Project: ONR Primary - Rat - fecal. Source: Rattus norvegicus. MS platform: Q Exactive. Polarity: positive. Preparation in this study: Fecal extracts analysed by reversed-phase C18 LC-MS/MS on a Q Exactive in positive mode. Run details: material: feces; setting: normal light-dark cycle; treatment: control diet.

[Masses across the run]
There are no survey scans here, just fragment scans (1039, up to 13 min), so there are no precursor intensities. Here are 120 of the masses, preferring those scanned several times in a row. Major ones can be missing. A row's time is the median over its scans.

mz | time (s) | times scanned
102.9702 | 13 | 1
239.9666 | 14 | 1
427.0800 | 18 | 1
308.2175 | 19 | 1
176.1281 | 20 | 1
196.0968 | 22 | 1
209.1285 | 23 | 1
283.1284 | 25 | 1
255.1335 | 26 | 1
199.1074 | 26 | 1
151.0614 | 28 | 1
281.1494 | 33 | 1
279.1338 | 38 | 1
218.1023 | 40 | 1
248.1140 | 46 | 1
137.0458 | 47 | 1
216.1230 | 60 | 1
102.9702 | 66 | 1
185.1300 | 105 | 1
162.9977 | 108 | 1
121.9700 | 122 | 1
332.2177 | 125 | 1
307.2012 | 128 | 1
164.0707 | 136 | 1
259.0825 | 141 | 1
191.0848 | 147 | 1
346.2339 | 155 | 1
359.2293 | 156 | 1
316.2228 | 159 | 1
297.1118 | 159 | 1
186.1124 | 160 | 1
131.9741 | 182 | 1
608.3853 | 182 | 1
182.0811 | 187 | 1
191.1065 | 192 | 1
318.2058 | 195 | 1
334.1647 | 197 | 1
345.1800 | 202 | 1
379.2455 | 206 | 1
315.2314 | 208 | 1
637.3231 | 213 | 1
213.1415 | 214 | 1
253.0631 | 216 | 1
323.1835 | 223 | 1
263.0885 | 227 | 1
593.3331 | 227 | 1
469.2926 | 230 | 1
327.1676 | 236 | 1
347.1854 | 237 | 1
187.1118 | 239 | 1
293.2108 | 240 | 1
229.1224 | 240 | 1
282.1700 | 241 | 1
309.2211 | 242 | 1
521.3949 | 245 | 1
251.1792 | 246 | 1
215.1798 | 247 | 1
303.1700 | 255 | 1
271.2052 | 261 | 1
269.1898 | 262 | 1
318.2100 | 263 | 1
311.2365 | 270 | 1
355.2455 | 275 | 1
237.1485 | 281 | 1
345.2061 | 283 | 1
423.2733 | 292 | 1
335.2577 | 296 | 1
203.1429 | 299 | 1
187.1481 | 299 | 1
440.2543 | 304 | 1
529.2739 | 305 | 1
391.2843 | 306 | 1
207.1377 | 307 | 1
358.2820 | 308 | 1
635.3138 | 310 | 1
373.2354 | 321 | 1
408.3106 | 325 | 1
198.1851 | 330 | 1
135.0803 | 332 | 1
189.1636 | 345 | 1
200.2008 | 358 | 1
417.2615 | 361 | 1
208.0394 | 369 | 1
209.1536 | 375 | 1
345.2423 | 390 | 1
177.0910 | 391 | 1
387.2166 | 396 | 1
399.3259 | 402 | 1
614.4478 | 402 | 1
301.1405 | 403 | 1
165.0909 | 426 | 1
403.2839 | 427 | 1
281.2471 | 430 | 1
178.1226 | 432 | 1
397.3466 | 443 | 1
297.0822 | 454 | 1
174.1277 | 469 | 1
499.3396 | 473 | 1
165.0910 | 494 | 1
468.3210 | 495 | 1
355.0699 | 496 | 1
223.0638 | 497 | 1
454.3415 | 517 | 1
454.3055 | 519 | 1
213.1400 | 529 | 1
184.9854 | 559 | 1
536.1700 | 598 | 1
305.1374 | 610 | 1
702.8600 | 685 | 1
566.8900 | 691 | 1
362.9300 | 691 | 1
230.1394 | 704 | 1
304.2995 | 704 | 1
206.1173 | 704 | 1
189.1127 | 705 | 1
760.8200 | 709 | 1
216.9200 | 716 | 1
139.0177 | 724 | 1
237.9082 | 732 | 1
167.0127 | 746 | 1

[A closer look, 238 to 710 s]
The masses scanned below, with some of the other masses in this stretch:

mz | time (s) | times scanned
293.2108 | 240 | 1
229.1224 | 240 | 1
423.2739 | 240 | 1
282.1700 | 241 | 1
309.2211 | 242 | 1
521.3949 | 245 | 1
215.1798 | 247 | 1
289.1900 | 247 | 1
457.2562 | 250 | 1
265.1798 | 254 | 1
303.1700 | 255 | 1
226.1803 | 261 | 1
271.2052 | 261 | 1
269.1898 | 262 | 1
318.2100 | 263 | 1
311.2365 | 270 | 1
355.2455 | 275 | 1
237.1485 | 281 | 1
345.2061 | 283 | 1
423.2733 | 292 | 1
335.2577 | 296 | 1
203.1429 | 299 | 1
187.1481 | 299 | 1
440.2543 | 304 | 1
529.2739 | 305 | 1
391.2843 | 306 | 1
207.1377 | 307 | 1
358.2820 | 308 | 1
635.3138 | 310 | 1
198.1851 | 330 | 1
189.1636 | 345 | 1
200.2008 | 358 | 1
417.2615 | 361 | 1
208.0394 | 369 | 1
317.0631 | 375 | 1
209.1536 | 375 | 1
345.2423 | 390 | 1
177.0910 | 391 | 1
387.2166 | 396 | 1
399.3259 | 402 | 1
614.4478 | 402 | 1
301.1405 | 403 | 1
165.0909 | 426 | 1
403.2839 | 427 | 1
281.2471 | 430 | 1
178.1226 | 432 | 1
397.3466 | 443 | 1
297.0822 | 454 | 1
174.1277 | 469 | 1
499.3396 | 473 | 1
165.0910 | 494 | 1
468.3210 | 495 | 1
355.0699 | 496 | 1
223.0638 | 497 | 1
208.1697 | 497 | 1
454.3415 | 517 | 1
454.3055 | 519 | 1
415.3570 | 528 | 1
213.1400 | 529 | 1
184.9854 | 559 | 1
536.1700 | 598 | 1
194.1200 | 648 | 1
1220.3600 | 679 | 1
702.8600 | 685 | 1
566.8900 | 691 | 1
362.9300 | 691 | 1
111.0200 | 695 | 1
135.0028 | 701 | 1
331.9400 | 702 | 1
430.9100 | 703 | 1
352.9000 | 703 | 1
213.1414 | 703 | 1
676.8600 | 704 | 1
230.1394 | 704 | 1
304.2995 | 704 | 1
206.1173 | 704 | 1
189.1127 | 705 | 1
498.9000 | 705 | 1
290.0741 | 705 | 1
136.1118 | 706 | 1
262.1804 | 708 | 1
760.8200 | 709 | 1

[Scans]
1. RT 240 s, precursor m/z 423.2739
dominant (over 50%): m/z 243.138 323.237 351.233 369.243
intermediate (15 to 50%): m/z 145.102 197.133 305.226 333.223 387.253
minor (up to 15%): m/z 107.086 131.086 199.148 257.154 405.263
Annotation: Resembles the [M+H]+ spectrum of a known compound (CCC(CO)OC(=O)CCC(C)C1CCC2C3C(=O)CC4CC(O)CCC4(C)C3CC(=O)C12C, m/z 477.3211); the precursor differs by -C4H6. (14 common, 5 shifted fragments) Ion C24H39O6+, neutral C24H38O6. The scaffold is a hypothesis.

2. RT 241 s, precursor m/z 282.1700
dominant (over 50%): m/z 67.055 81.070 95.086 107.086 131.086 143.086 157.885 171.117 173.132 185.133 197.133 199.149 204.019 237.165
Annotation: The ion is C15H24NO4+.

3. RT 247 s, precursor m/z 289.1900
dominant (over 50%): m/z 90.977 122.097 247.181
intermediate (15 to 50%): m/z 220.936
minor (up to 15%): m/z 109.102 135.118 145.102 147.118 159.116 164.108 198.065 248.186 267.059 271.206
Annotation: The ion is C17H25N2O2+.

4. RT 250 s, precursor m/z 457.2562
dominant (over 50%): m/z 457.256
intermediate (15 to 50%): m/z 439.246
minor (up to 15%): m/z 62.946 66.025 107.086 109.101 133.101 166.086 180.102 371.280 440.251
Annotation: Ion C25H38NaO6+, likely [M+Na]+ of C25H38O6; structure open. Class: Prenol lipids.

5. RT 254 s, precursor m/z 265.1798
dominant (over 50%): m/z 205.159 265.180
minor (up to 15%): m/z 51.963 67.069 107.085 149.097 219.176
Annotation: Ion C16H25O3+, likely [M+H]+ of C16H24O3; structure open.

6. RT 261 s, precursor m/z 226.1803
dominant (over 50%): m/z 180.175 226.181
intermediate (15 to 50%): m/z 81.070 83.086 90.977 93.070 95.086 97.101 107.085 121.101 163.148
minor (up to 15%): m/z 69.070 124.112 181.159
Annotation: The ion is C13H24NO2+.

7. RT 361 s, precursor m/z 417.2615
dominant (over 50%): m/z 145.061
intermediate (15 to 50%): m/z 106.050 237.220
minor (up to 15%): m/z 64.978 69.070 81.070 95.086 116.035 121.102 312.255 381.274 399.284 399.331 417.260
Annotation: Best ion formula, uncertain: C23H38NaO5+. Another ion of the same compound would help confirm this.

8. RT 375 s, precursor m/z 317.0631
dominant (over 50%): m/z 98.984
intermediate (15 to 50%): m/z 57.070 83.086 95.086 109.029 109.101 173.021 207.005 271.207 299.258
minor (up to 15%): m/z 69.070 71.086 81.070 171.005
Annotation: Ion C9H18O10P+, likely [M+H]+ of C9H17O10P; structure open.

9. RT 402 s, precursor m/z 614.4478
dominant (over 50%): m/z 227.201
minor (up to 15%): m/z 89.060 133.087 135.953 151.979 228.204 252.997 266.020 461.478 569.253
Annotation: [M+NH4]+ of C30H60O11; a weak lead is CCCCCCCCCCCC(=O)OCCOCCOCCOCCOCCOCCOCCOCCOCCO or something close to it. Class: Fatty Acyls.

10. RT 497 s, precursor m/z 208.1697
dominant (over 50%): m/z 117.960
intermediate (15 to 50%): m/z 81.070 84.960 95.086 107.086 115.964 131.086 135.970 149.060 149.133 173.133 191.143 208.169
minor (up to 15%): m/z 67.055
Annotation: The ion is C13H22NO+. Another ion of the same compound would help confirm this.

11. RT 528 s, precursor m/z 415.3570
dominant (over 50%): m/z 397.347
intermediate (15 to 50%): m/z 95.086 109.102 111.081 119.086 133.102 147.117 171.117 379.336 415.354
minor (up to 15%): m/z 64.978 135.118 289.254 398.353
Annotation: Ion C28H47O2+, likely [M+H]+ of C28H46O2; structure open. Class: Steroids and steroid derivatives.

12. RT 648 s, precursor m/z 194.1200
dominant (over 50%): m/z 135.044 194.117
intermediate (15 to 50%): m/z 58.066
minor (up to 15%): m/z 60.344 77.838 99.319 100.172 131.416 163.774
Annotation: Ion C11H16NO2+, likely [M+H]+ of C11H15NO2; structure open.

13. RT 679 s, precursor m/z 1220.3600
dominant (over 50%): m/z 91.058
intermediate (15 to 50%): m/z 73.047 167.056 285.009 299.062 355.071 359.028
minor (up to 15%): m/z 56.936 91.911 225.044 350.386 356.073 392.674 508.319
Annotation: Likely siloxane background ion.

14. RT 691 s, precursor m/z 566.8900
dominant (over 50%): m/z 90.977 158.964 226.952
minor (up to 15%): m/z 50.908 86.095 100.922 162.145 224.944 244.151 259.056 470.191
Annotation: Likely salt cluster ion.

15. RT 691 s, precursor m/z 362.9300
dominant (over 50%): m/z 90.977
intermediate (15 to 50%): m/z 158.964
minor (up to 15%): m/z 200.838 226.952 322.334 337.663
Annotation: Likely salt cluster ion.

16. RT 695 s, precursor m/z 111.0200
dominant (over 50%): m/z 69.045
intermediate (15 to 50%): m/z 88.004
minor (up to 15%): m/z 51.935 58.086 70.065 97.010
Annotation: No confident match or formula.

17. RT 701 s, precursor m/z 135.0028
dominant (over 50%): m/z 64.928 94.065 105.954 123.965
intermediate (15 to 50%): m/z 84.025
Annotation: Likely inorganic or metal-containing ion.

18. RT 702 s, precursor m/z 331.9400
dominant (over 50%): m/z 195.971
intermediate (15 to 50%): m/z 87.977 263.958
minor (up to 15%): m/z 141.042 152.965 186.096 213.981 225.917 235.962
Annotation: Likely inorganic or metal-containing ion.

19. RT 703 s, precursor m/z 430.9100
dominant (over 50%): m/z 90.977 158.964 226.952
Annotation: Likely salt cluster ion.

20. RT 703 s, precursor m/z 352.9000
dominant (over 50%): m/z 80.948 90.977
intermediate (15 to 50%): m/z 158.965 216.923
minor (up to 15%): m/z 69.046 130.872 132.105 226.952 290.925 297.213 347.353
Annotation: Likely inorganic or metal-containing ion.

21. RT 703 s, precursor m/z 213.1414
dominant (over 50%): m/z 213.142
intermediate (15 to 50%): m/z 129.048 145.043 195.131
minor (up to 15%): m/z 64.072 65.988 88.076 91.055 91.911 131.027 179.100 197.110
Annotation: Neutral losses: H2O to 195.131.

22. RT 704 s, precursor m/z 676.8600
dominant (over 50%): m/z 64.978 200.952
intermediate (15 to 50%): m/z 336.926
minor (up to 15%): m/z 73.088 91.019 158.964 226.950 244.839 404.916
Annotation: Likely inorganic or metal-containing ion.

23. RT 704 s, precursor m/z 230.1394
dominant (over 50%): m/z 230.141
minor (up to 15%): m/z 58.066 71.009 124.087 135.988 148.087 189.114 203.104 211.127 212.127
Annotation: The ion is C12H16N5+. This scan alone may not settle the call.

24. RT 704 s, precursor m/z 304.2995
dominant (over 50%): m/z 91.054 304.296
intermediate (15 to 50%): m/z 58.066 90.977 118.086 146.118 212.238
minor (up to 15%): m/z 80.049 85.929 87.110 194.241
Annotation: By mass alone: 91.054 C7H7+, 80.049 C5H6N+, 58.066 C3H8N+. Commonly read as 91.054 (benzyl or tropylium), though other structures fit.

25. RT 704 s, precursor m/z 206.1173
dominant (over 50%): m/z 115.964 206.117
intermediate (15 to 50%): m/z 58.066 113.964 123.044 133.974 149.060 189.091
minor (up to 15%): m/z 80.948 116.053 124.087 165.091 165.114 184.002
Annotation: The ion is C12H16NO2+. This scan alone may not settle the call.

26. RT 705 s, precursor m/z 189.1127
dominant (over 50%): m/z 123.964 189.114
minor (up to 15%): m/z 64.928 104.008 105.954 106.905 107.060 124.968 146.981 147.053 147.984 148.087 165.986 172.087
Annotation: Best ion formula, uncertain: C10H13N4+. This scan alone may not settle the call.

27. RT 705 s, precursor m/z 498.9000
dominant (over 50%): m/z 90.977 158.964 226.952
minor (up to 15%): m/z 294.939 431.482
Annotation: Likely salt cluster ion.

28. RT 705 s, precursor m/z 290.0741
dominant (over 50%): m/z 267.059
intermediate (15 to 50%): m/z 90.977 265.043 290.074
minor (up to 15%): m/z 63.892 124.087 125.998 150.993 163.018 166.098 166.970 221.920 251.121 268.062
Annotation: By mass alone: 166.098 C8H12N3O+, 124.087 C6H10N3+.

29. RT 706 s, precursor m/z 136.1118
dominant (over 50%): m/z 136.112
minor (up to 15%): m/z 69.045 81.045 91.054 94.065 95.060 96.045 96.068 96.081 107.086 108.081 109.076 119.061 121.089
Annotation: The ion is C9H14N+.

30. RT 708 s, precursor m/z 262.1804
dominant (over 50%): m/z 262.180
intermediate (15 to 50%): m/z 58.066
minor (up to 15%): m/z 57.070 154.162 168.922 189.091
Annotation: Best ion formula, uncertain: C16H24NO2+.

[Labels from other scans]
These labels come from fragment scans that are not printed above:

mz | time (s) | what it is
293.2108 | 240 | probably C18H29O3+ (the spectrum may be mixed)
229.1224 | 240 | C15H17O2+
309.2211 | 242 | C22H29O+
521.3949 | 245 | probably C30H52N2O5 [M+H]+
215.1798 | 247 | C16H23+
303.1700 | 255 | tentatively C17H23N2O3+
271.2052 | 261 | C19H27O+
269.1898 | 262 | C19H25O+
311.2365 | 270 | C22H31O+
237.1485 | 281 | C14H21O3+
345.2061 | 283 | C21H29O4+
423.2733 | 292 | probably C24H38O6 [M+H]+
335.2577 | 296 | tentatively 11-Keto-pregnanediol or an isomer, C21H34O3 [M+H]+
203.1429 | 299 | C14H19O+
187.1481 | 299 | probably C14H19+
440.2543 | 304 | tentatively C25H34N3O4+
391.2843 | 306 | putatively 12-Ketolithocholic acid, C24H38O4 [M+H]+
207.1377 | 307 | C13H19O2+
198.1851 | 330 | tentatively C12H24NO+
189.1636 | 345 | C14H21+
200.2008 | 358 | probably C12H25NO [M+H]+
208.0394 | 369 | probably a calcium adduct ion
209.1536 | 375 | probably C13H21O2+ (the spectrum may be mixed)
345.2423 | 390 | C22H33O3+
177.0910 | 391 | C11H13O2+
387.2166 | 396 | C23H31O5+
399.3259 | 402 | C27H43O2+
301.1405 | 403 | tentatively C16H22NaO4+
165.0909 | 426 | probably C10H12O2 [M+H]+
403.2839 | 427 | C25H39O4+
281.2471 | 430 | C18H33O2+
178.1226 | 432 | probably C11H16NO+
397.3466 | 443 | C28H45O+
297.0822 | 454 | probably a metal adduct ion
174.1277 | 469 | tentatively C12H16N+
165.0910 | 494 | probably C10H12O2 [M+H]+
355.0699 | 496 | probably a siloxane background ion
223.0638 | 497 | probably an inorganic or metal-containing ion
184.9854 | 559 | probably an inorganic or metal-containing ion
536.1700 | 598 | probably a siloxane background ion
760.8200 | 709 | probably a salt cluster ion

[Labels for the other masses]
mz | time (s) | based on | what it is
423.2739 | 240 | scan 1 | probably C24H38O6 [M+H]+
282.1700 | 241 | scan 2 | C15H24NO4+
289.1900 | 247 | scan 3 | C17H25N2O2+
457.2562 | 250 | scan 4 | probably C25H38O6 [M+Na]+
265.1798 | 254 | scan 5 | probably C16H24O3 [M+H]+
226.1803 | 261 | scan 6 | C13H24NO2+
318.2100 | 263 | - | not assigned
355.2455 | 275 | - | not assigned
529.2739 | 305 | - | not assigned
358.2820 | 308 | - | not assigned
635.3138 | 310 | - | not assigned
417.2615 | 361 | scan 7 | tentatively C23H38NaO5+
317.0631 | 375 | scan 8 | probably C9H17O10P [M+H]+
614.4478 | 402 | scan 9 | tentatively CCCCCCCCCCCC(=O)OCCOCCOCCOCCOCCOCCOCCOCCOCCO or an isomer, C30H60O11 [M+NH4]+, usually a lab contaminant
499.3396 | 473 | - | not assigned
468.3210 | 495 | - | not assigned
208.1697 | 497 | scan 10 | probably C13H22NO+
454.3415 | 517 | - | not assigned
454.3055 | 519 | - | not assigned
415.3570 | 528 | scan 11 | probably C28H46O2 [M+H]+
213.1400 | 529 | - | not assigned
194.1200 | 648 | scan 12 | probably C11H15NO2 [M+H]+
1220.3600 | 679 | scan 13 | probably a siloxane background ion
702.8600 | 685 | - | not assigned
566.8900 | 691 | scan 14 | probably a salt cluster ion
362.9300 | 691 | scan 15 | probably a salt cluster ion
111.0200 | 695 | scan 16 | not assigned
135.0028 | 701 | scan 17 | probably an inorganic or metal-containing ion
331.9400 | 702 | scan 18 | probably an inorganic or metal-containing ion
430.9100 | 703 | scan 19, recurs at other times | probably a salt cluster ion (perhaps background, or a peak's tail)
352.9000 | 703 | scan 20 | probably an inorganic or metal-containing ion
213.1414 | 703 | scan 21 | not assigned
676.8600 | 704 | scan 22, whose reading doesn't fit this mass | not assigned
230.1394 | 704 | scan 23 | probably C12H16N5+
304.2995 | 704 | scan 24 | not assigned
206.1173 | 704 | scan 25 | probably C12H16NO2+
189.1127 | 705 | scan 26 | tentatively C10H13N4+
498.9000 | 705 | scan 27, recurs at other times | probably a salt cluster ion (perhaps background, or a peak's tail)
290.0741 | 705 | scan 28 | not assigned
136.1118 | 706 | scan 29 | probably C9H14N+
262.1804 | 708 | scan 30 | tentatively C16H24NO2+